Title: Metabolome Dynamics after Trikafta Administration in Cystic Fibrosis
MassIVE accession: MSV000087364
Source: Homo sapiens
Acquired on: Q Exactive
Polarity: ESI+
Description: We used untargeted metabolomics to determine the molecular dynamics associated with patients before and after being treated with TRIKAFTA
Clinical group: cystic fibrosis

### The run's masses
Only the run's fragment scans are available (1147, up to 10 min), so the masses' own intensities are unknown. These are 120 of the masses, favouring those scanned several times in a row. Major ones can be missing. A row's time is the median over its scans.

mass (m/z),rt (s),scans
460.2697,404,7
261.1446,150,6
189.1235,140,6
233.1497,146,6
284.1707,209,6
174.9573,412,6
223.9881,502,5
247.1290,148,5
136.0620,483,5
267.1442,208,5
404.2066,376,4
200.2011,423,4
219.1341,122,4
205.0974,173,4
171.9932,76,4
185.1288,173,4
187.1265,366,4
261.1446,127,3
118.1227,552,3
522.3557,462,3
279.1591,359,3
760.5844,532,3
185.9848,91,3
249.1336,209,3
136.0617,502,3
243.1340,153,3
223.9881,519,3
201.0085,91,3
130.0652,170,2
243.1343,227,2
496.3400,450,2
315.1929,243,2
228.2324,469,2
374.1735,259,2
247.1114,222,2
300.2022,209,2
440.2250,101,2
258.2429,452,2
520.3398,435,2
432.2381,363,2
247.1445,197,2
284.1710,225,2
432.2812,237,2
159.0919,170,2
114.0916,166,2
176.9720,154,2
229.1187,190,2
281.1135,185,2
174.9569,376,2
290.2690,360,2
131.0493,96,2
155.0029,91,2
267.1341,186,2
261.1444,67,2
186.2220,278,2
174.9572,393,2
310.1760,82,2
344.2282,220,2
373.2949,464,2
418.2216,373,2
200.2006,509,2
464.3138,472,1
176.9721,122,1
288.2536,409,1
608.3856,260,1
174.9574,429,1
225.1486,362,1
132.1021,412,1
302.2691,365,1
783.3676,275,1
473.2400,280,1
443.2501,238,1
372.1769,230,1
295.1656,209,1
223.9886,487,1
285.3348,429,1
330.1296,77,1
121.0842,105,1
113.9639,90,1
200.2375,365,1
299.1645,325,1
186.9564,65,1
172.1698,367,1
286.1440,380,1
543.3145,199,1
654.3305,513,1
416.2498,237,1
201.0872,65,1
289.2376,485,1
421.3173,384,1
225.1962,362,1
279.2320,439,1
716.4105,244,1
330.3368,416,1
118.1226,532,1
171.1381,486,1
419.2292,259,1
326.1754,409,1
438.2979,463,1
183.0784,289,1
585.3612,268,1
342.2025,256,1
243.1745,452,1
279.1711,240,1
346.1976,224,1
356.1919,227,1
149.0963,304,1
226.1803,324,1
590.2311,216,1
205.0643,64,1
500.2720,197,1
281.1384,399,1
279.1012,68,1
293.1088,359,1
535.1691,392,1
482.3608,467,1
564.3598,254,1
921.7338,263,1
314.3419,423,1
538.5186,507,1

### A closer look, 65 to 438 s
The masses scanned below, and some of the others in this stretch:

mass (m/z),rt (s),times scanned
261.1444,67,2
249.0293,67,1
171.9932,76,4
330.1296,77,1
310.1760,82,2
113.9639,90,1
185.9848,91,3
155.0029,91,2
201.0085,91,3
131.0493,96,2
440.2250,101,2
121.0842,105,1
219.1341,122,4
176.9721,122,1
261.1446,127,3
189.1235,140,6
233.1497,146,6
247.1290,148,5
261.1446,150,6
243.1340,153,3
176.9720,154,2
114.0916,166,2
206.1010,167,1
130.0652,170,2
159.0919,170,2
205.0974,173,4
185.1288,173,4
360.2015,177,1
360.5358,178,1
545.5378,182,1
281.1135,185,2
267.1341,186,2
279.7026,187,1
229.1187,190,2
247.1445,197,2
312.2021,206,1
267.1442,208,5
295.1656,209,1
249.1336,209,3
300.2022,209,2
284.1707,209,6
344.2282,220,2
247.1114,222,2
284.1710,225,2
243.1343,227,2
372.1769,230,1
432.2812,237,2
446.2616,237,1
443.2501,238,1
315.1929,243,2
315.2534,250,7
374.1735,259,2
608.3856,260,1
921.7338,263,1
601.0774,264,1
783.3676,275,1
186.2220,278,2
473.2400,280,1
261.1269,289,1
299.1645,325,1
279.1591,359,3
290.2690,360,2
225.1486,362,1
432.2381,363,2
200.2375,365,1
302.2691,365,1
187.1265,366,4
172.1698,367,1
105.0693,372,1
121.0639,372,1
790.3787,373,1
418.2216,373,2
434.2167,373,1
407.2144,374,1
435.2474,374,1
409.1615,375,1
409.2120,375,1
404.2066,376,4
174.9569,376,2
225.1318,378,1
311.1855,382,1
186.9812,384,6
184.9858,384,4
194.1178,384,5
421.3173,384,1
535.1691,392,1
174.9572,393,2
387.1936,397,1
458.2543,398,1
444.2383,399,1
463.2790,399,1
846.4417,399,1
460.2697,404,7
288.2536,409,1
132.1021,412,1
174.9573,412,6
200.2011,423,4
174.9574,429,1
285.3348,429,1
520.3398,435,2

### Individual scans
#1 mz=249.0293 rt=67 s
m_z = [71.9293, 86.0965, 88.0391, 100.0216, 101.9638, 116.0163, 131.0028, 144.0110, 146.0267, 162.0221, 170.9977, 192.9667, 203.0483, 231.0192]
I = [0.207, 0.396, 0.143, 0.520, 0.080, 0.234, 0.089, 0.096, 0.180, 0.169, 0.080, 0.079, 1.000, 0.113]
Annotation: Probably not a sample metabolite as such: iron adduct ion, FeC7H15NO5+.

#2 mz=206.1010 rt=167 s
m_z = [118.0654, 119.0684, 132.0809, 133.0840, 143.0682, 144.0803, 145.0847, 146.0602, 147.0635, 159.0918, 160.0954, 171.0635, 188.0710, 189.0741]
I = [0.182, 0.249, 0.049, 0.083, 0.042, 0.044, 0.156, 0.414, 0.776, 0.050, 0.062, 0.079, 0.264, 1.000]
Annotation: The ion is C11H13N2O2+. The selected precursor is its M+1 isotope peak.

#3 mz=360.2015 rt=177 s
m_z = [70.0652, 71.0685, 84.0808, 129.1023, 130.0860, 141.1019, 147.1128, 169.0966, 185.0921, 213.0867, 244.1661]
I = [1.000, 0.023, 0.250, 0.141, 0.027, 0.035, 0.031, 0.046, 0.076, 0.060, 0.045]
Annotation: By mass alone: 129.1023 C6H13N2O+, 84.0808 C5H10N+, 70.0652 C4H8N+. Often a marker: 84.0808 (lysine or pipecolate immonium), 70.0652 (proline immonium); isomers are possible. No formula scored well. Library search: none.

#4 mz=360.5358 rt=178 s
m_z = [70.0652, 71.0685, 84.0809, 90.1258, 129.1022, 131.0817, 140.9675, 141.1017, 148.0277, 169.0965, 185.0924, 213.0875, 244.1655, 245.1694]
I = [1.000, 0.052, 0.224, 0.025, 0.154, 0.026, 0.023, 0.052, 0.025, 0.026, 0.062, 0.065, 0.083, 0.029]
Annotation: By mass alone: 129.1022 C6H13N2O+, 84.0809 C5H10N+, 70.0652 C4H8N+. Often a marker: 84.0809 (lysine or pipecolate immonium), 70.0652 (proline immonium); isomers are possible. No formula scored well. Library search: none.

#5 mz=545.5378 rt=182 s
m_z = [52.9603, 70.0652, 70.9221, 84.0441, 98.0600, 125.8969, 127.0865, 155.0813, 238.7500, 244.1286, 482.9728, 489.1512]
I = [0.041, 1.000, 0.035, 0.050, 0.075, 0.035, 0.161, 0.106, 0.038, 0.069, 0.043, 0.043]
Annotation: By mass alone: 155.0813 C7H11N2O2+, 127.0865 C6H11N2O+, 98.0600 C5H8NO+, 70.0652 C4H8N+. Often a marker: 70.0652 (proline immonium); isomers are possible. No formula scored well. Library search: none.

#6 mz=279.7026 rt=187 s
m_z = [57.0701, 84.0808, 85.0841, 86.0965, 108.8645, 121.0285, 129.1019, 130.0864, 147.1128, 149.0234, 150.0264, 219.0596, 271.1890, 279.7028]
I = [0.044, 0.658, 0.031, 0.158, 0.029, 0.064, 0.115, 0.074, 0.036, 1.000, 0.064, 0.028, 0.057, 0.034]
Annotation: No formula scored well. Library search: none.

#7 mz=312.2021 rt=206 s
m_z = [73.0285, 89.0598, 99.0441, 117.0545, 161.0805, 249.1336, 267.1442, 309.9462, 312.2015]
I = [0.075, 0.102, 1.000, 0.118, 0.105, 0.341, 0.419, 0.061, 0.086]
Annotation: Tentatively CCOC(=O)CCOCCOCCOCCOCCO or a related isomer (C13H26O7, [M+NH4]+). Class: Carboxylic acids and derivatives.
Ranked candidates for C13H26O7 [M+NH4]+:
  0.35 CCOC(=O)CCOCCOCCOCCOCCO
  0.24 CCOCCOCCOCCOCCOCCC(=O)O
  0.41 something else
Peaks:
  m/z 312.2015 C13H30NO7+ precursor
  m/z 267.1442 C11H23O7+ loss of C2H7N
  m/z 249.1336 C11H21O6+
  m/z 161.0805 C7H13O4+
  m/z 117.0545 C5H9O3+
  m/z 99.0441 C5H7O2+
  m/z 89.0598 C4H9O2+
  m/z 73.0285 C3H5O2+

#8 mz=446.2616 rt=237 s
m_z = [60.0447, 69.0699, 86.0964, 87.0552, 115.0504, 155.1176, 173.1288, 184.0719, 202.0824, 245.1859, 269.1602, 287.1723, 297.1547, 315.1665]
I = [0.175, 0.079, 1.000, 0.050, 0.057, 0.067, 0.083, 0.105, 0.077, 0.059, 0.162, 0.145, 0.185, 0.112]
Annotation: Ion C19H36N5O7+, likely [M+H]+ of C19H35N5O7; structure open. Class: Polypeptides.
Peaks:
  m/z 315.1665 C13H23N4O5+ loss of C6H13NO2
  m/z 287.1723 C12H23N4O4+ loss of C7H13NO3
  m/z 245.1859 C12H25N2O3+
  m/z 202.0824 C7H12N3O4+
  m/z 184.0719 C7H10N3O3+
  m/z 173.1288 C8H17N2O2+
  m/z 155.1176 C8H15N2O+
  m/z 115.0504 C4H7N2O2+
  m/z 87.0552 C3H7N2O+
  m/z 86.0964 C5H12N+
  m/z 69.0699 C5H9+
  m/z 60.0447 C2H6NO+

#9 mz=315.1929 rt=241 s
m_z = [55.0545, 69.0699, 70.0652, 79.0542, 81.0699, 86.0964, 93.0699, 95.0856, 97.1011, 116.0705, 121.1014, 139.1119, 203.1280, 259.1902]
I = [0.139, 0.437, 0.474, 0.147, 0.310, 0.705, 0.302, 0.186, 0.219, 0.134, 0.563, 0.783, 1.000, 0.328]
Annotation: Ion formula probably C15H27N2O5+. Another ion of the same compound would help confirm this.
Peaks:
  m/z 259.1902 C14H27O4+ loss of CN2O
  m/z 203.1280 C10H19O4+ loss of C5H8N2O
  m/z 139.1119 C9H15O+ loss of C6H12N2O4
  m/z 121.1014 C9H13+ loss of C6H14N2O5
  m/z 116.0705 C5H10NO2+ loss of C10H17NO3
  m/z 97.1011 C7H13+
  m/z 95.0856 C7H11+
  m/z 93.0699 C7H9+
  m/z 86.0964 C5H12N+
  m/z 81.0699 C6H9+
  m/z 79.0542 C6H7+
  m/z 70.0652 C4H8N+
  m/z 69.0699 C5H9+
  m/z 55.0545 C4H7+

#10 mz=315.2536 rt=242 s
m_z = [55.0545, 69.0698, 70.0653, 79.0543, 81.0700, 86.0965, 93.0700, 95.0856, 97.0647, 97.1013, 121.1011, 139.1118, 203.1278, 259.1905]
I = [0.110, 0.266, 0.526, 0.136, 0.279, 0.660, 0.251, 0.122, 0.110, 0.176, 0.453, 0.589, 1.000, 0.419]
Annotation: Losses from the precursor: C4H8 to 259.1905. By mass alone: 139.1118 C9H15O+, 97.1013 C7H13+, 97.0647 C6H9O+, 95.0856 C7H11+, 93.0700 C7H9+, 86.0965 C5H12N+, 81.0700 C6H9+, 79.0543 C6H7+, 70.0653 C4H8N+, 69.0698 C5H9+, 55.0545 C4H7+. Often a marker: 86.0965 (leucine or isoleucine immonium), 70.0653 (proline immonium); isomers are possible. No formula scored well. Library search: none.

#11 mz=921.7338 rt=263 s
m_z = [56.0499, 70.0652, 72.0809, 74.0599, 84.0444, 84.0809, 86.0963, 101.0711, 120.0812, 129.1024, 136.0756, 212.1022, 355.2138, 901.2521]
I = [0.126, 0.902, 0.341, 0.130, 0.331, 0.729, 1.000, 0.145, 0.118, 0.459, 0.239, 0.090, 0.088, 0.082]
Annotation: By mass alone: 136.0756 C8H10NO+, 129.1024 C6H13N2O+, 120.0812 C8H10N+, 101.0711 C4H9N2O+, 86.0963 C5H12N+, 84.0809 C5H10N+, 84.0444 C4H6NO+, 74.0599 C3H8NO+, 72.0809 C4H10N+, 70.0652 C4H8N+, 56.0499 C3H6N+. Often a marker: 136.0756 (tyrosine immonium), 86.0963 (leucine or isoleucine immonium), 84.0809 (lysine or pipecolate immonium); isomers are possible. No formula scored well. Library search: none.

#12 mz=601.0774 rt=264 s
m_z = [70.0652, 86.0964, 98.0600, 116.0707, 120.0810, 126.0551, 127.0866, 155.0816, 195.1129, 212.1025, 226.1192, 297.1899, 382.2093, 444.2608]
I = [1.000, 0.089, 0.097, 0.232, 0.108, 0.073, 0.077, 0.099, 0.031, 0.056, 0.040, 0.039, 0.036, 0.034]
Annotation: By mass alone: 155.0816 C7H11N2O2+, 127.0866 C6H11N2O+, 126.0551 C6H8NO2+, 120.0810 C8H10N+, 116.0707 C5H10NO2+, 98.0600 C5H8NO+, 86.0964 C5H12N+, 70.0652 C4H8N+. Often a marker: 70.0652 (proline immonium); isomers are possible. No formula scored well. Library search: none.

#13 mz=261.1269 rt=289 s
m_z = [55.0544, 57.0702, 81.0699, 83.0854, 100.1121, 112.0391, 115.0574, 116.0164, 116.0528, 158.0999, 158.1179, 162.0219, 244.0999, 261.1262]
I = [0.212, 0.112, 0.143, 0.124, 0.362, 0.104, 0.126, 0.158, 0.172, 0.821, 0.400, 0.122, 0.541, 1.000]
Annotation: Tentatively 2-[(2-pentyl-1,3-thiazolidine-4-carbonyl)amino]acetic acid, CCCCCC1NC(C(=O)NCC(=O)O)CS1 or a related isomer (C11H20N2O3S, [M+H]+). Class: Carboxylic acids and derivatives.
Peaks:
  m/z 261.1262 C11H21N2O3S+ precursor
  m/z 244.0999 C11H18NO3S+ loss of NH3
  m/z 162.0219 C5H8NO3S+ loss of C6H13N
  m/z 158.1179 C8H16NO2+ loss of C3H5NOS
  m/z 158.0999 C8H16NS+ loss of C3H5NO3
  m/z 116.0528 C5H10NS+ loss of C6H11NO3
  m/z 116.0164 C4H6NOS+ loss of C7H15NO2
  m/z 115.0574 C6H11S+ loss of C5H10N2O3
  m/z 112.0391 C5H6NO2+ loss of C6H15NOS
  m/z 100.1121 C6H14N+ loss of C5H7NO3S
  m/z 83.0854 C6H11+ loss of C5H10N2O3S
  m/z 81.0699 C6H9+ loss of C5H12N2O3S
  m/z 57.0702 C4H9+
  m/z 55.0544 C4H7+

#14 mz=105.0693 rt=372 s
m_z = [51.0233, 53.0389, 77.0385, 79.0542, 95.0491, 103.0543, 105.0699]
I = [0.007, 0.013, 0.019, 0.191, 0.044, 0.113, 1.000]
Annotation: Losses from the precursor: C2H4 to 77.0385. By mass alone: 103.0543 C8H7+, 79.0542 C6H7+, 77.0385 C6H5+, 53.0389 C4H5+. No formula scored well. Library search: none.

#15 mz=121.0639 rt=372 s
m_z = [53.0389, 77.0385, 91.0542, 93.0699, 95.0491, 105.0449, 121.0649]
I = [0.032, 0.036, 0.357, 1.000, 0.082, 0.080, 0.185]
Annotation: Losses from the precursor: CO to 93.0699, CH2O to 91.0542. By mass alone: 105.0449 C6H5N2+, 95.0491 C6H7O+, 93.0699 C7H9+, 91.0542 C7H7+. Often a marker: 91.0542 (benzyl or tropylium); isomers are possible. No formula scored well. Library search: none.

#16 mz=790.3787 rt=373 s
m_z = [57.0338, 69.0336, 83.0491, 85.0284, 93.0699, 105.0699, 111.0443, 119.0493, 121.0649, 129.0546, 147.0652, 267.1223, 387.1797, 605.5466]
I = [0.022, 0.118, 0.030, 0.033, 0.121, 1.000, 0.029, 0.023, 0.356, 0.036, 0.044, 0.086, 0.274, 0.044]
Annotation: By mass alone: 121.0649 C8H9O+, 105.0699 C8H9+, 93.0699 C7H9+, 69.0336 C4H5O+. No formula scored well. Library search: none.

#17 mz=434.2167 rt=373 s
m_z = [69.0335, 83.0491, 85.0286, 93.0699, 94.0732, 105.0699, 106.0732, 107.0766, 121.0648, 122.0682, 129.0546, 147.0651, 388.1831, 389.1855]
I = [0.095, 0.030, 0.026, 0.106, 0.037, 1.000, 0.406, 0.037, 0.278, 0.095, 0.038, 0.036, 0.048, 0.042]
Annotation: By mass alone: 121.0648 C8H9O+, 105.0699 C8H9+, 93.0699 C7H9+, 69.0335 C4H5O+. No formula scored well. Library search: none.

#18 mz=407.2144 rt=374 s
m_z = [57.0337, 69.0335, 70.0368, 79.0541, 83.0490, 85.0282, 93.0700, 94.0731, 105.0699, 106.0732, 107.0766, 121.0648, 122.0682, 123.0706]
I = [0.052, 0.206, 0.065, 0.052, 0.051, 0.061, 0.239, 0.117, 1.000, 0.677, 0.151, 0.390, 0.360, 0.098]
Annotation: By mass alone: 121.0648 C8H9O+, 105.0699 C8H9+, 93.0700 C7H9+, 85.0282 C4H5O2+, 83.0490 C5H7O+, 79.0541 C6H7+, 69.0335 C4H5O+, 57.0337 C3H5O+. Tentative formulas, best first: C16H31N4O8+, score 0.40. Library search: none.

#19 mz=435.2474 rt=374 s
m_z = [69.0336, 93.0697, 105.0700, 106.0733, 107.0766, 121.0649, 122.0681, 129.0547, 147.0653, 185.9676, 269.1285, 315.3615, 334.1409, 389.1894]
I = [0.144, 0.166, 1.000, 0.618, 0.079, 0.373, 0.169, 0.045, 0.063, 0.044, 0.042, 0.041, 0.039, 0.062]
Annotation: By mass alone: 147.0653 C6H11O4+, 121.0649 C8H9O+, 105.0700 C8H9+, 93.0697 C7H9+, 69.0336 C4H5O+. No formula scored well. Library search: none.

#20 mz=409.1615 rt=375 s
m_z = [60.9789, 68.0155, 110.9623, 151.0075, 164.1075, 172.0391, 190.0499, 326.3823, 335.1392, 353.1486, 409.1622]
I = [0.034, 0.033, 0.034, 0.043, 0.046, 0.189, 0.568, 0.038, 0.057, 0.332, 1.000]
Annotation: The ion is C22H26NaO6+. Another ion of the same compound would help confirm this. Much of the strong signal is not assigned to this ion.

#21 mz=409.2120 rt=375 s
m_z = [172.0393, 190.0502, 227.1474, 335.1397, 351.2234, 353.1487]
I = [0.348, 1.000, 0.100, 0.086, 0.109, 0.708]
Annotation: Losses from the precursor: C4H8 to 353.1487. Tentative formulas, best first: C24H29N2O4+, score 0.60. If right, neutral C24H28N2O4, [M+H]+. If C24H29N2O4+: peaks explained: 353.1487 C20H21N2O4+, 335.1397 C20H19N2O3+, 190.0502 C10H8NO3+, 172.0393 C10H6NO2+. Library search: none.

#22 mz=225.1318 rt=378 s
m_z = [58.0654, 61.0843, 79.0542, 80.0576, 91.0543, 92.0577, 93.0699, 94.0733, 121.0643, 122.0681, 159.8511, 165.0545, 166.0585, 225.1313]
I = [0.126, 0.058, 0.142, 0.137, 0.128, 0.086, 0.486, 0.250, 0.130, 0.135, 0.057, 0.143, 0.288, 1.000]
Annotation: Losses from the precursor: C3H9N to 166.0585. By mass alone: 93.0699 C7H9+, 91.0543 C7H7+, 79.0542 C6H7+, 58.0654 C3H8N+. Often a marker: 91.0543 (benzyl or tropylium); isomers are possible. No formula scored well. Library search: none.

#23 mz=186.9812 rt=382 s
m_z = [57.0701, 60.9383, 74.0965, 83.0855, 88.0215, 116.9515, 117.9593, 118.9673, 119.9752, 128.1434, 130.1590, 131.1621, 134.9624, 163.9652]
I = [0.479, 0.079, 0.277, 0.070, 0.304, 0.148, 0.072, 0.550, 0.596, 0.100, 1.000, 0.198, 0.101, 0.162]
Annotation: Reads as inorganic or metal-containing ion. A better scan would help confirm this.

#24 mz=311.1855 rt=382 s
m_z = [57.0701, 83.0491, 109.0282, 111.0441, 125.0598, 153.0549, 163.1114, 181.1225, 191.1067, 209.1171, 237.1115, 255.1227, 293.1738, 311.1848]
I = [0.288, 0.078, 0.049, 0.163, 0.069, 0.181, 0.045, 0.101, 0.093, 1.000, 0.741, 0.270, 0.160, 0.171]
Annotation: Ion C17H27O5+, likely [M+H]+ of C17H26O5; structure open.
Peaks:
  m/z 311.1848 C17H27O5+ precursor
  m/z 293.1738 C17H25O4+ loss of H2O
  m/z 255.1227 C13H19O5+ loss of C4H8
  m/z 237.1115 C13H17O4+ loss of C4H10O
  m/z 209.1171 C12H17O3+ loss of C5H10O2
  m/z 191.1067 C12H15O2+ loss of C5H12O3
  m/z 181.1225 C11H17O2+ loss of C6H10O3
  m/z 163.1114 C11H15O+ loss of C6H12O4
  m/z 153.0549 C8H9O3+ loss of C9H18O2
  m/z 125.0598 C7H9O2+ loss of C10H18O3
  m/z 111.0441 C6H7O2+
  m/z 109.0282 C6H5O2+
  m/z 83.0491 C5H7O+
  m/z 57.0701 C4H9+

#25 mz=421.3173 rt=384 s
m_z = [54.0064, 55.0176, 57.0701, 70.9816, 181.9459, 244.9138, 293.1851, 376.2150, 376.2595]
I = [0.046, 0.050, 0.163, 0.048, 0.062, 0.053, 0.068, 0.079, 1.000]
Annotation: Ion formula probably C23H41N4O3+.
Ranked candidates for C23H40N4O3 [M+H]+:
  0.16 COCCOCCCNC(=NCC(C1CC1)N(C)C)Nc1ccc(OC(C)C)cc1
  0.84 something else
Peaks:
  m/z 376.2595 C21H34N3O3+ loss of C2H7N
  m/z 293.1851 C16H25N2O3+ loss of C7H16N2
  m/z 57.0701 C4H9+
  m/z 55.0176 C3H3O+

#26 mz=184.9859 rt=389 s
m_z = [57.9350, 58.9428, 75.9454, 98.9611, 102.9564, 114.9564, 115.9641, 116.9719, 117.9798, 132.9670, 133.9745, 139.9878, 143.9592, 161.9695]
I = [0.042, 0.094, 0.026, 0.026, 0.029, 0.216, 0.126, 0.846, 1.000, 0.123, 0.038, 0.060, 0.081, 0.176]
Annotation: Reads as inorganic or metal-containing ion.

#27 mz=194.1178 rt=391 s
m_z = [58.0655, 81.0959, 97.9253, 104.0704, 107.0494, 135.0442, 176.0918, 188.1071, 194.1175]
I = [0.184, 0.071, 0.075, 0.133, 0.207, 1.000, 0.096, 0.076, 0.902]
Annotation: [M]+ of C11H16NO2; best candidate, uncertain: (4-carboxyphenyl)methyl-trimethylazanium, C[N+](C)(C)Cc1ccc(C(=O)O)cc1.
Ranked candidates for C11H16NO2 [M]+:
  0.55 (4-carboxyphenyl)methyl-trimethylazanium, C[N+](C)(C)Cc1ccc(C(=O)O)cc1
  0.06 (3-carboxyphenyl)methyl-trimethylazanium, C[N+](C)(C)Cc1cccc(C(=O)O)c1
  0.39 something else
Peaks:
  m/z 194.1175 C11H16NO2+ precursor
  m/z 135.0442 C8H7O2+ loss of C3H9N
  m/z 107.0494 C7H7O+ loss of C4H9NO
  m/z 104.0704 C4H10NO2+ loss of C7H6
  m/z 58.0655 C3H8N+ loss of C8H8O2

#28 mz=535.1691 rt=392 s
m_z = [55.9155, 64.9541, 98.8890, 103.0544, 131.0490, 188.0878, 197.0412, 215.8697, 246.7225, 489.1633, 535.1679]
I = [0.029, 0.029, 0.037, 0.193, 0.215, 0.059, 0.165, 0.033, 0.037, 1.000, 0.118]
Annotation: [M+H]+ of C26H25F3N2O7; best candidate, uncertain: CC(C)(C(=O)O)c1cc2cc(NC(=O)C3(c4ccc5c(c4)OC(F)(F)O5)CC3)c(F)cc2n1CC(O)CO. Class: Indoles and derivatives.
Ranked candidates for C26H25F3N2O7 [M+H]+:
  0.70 CC(C)(C(=O)O)c1cc2cc(NC(=O)C3(c4ccc5c(c4)OC(F)(F)O5)CC3)c(F)cc2n1CC(O)CO
  0.30 something else
Peaks:
  m/z 535.1679 C26H26F3N2O7+ precursor
  m/z 489.1633 C25H24F3N2O5+ loss of CH2O2
  m/z 131.0490 C9H7O+

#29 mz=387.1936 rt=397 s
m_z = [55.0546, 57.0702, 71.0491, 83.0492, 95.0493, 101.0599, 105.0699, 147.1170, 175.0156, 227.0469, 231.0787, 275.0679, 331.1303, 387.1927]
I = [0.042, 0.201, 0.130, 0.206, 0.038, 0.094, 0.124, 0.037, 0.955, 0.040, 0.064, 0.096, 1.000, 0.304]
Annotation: Ion formula probably C21H27N2O5+.

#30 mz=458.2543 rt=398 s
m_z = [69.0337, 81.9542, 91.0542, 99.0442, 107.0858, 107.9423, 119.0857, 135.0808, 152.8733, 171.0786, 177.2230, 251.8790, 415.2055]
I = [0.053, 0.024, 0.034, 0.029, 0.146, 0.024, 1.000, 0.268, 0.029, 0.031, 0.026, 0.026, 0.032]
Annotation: Ion formula probably C26H36NO6+. Another ion of the same compound would help confirm this.
Peaks:
  m/z 135.0808 C9H11O+
  m/z 119.0857 C9H11+
  m/z 107.0858 C8H11+
  m/z 69.0337 C4H5O+

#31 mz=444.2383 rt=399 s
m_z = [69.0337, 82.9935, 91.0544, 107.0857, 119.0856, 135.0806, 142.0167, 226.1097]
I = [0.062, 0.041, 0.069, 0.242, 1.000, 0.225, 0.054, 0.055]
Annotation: By mass alone: 135.0806 C9H11O+, 119.0856 C9H11+, 107.0857 C8H11+, 91.0544 C7H7+, 69.0337 C4H5O+. No formula scored well. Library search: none.

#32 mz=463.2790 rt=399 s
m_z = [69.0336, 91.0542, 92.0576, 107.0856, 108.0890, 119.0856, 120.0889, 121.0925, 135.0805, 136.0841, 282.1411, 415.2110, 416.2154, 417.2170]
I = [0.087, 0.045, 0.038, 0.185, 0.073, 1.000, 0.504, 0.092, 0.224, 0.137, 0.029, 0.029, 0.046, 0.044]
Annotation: By mass alone: 135.0805 C9H11O+, 119.0856 C9H11+, 107.0856 C8H11+, 69.0336 C4H5O+. No formula scored well. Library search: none.

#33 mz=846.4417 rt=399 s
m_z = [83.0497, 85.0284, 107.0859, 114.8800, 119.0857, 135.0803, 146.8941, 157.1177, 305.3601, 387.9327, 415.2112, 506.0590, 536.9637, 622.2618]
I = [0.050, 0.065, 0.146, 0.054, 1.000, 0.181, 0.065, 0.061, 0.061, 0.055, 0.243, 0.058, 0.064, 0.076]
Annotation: By mass alone: 135.0803 C9H11O+, 119.0857 C9H11+, 107.0859 C8H11+, 85.0284 C4H5O2+. No formula scored well. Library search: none.

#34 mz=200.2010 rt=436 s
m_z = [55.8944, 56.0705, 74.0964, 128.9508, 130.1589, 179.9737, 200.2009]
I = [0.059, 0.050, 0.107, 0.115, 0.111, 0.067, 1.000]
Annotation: Ion C12H26NO+, likely [M+H]+ of C12H25NO; structure open.

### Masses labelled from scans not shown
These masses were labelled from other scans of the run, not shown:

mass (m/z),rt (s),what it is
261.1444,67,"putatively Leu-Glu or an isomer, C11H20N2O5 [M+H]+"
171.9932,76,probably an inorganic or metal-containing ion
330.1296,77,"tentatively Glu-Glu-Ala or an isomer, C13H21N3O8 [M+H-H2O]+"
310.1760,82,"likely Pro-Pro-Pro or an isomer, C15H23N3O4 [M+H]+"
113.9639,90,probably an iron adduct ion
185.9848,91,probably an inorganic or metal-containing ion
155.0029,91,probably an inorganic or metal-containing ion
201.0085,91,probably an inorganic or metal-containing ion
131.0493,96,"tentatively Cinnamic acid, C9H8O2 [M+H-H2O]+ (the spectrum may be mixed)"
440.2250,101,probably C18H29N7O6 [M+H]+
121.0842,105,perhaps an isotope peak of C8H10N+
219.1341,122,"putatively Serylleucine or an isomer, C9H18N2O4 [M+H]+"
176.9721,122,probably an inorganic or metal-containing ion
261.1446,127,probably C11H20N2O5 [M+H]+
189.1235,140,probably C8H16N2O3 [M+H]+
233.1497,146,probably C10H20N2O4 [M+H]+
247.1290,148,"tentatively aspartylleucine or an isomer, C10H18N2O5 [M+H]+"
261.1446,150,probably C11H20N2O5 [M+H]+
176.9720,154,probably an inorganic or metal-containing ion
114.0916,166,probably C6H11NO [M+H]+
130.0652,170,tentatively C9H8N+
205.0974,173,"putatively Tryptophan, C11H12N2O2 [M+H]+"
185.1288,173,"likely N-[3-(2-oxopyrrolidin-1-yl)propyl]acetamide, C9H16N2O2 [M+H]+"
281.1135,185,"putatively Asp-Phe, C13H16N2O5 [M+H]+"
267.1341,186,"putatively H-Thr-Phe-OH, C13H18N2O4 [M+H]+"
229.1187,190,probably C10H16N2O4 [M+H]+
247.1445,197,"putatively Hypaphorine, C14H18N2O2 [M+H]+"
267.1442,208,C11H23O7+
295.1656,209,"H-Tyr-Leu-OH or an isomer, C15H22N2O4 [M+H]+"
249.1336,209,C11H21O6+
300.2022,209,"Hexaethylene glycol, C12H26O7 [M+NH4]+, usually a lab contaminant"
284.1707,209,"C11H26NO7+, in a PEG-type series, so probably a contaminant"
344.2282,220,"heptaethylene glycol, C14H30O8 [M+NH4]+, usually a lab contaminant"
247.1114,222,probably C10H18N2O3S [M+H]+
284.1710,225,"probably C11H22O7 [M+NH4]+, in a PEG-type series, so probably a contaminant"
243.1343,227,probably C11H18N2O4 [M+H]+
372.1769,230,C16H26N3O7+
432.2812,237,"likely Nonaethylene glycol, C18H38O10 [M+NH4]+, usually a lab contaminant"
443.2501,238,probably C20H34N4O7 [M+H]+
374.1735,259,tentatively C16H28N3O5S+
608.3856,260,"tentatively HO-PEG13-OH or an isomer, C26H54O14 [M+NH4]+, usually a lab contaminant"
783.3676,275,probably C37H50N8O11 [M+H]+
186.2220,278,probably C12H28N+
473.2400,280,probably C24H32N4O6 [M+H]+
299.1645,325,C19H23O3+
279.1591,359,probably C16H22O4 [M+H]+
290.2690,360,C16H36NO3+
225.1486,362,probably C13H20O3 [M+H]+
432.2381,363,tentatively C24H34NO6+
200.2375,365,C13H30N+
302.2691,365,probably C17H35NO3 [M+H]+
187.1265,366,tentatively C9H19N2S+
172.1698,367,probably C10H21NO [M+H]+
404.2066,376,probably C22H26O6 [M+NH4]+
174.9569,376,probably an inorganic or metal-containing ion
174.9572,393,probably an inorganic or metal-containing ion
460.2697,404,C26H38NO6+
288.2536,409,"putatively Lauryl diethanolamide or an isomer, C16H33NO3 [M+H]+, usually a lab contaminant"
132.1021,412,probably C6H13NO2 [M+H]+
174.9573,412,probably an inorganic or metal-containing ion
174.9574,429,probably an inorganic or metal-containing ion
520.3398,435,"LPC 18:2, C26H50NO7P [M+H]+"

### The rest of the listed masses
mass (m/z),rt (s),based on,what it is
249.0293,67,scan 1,probably an iron adduct ion
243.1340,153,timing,probably [M+H-H2O]+ of the molecule that gives 261.1446 (C11H20N2O5)
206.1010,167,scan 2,perhaps an isotope peak of C11H13N2O2+
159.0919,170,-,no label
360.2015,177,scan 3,no label
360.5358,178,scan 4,no label
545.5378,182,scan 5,no label
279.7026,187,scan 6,no label
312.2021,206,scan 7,"tentatively CCOC(=O)CCOCCOCCOCCOCCO or an isomer, C13H26O7 [M+NH4]+, usually a lab contaminant"
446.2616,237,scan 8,probably C19H35N5O7 [M+H]+
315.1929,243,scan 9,tentatively C15H27N2O5+
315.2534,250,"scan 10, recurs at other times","no label (perhaps background, or a peak's tail)"
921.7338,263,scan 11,no label
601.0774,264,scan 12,no label
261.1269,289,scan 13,"tentatively 2-[(2-pentyl-1,3-thiazolidine-4-carbonyl)amino]acetic acid or an isomer, C11H20N2O3S [M+H]+"
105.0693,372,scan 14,no label
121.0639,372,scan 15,no label
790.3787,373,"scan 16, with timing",probably [2M+NH4]+ of the molecule that gives 404.2066 (C22H26O6)
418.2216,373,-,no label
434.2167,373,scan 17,no label
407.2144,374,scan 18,no label
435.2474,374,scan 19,no label
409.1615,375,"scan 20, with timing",probably [M+Na]+ of the molecule that gives 404.2066 (C22H26O6)
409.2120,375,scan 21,no label
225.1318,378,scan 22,no label
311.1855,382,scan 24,probably C17H26O5 [M+H]+
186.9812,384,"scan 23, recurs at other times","probably an inorganic or metal-containing ion (perhaps background, or a peak's tail)"
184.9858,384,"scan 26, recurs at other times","probably an inorganic or metal-containing ion (perhaps background, or a peak's tail)"
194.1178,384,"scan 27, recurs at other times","tentatively (4-carboxyphenyl)methyl-trimethylazanium, C11H16NO2 [M]+, usually a lab contaminant (perhaps background, or a peak's tail)"
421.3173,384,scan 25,tentatively C23H41N4O3+
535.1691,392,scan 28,"tentatively CC(C)(C(=O)O)c1cc2cc(NC(=O)C3(c4ccc5c(c4)OC(F)(F)O5)CC3)c(F)cc2n1CC(O)CO, C26H25F3N2O7 [M+H]+"
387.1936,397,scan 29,tentatively C21H27N2O5+
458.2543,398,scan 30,tentatively C26H36NO6+
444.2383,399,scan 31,no label
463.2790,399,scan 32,no label
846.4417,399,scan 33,no label
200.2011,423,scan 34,probably C12H25NO [M+H]+
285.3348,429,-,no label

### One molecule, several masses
- At 150 s, 2 masses probably come from one molecule, C11H20N2O5: 261.1446 [M+H]+ and 243.1340 [M+H-H2O]+.
- At 376 s, 3 masses probably come from one molecule, C22H26O6: 404.2066 [M+NH4]+, 409.1615 [M+Na]+ and 790.3787 [2M+NH4]+.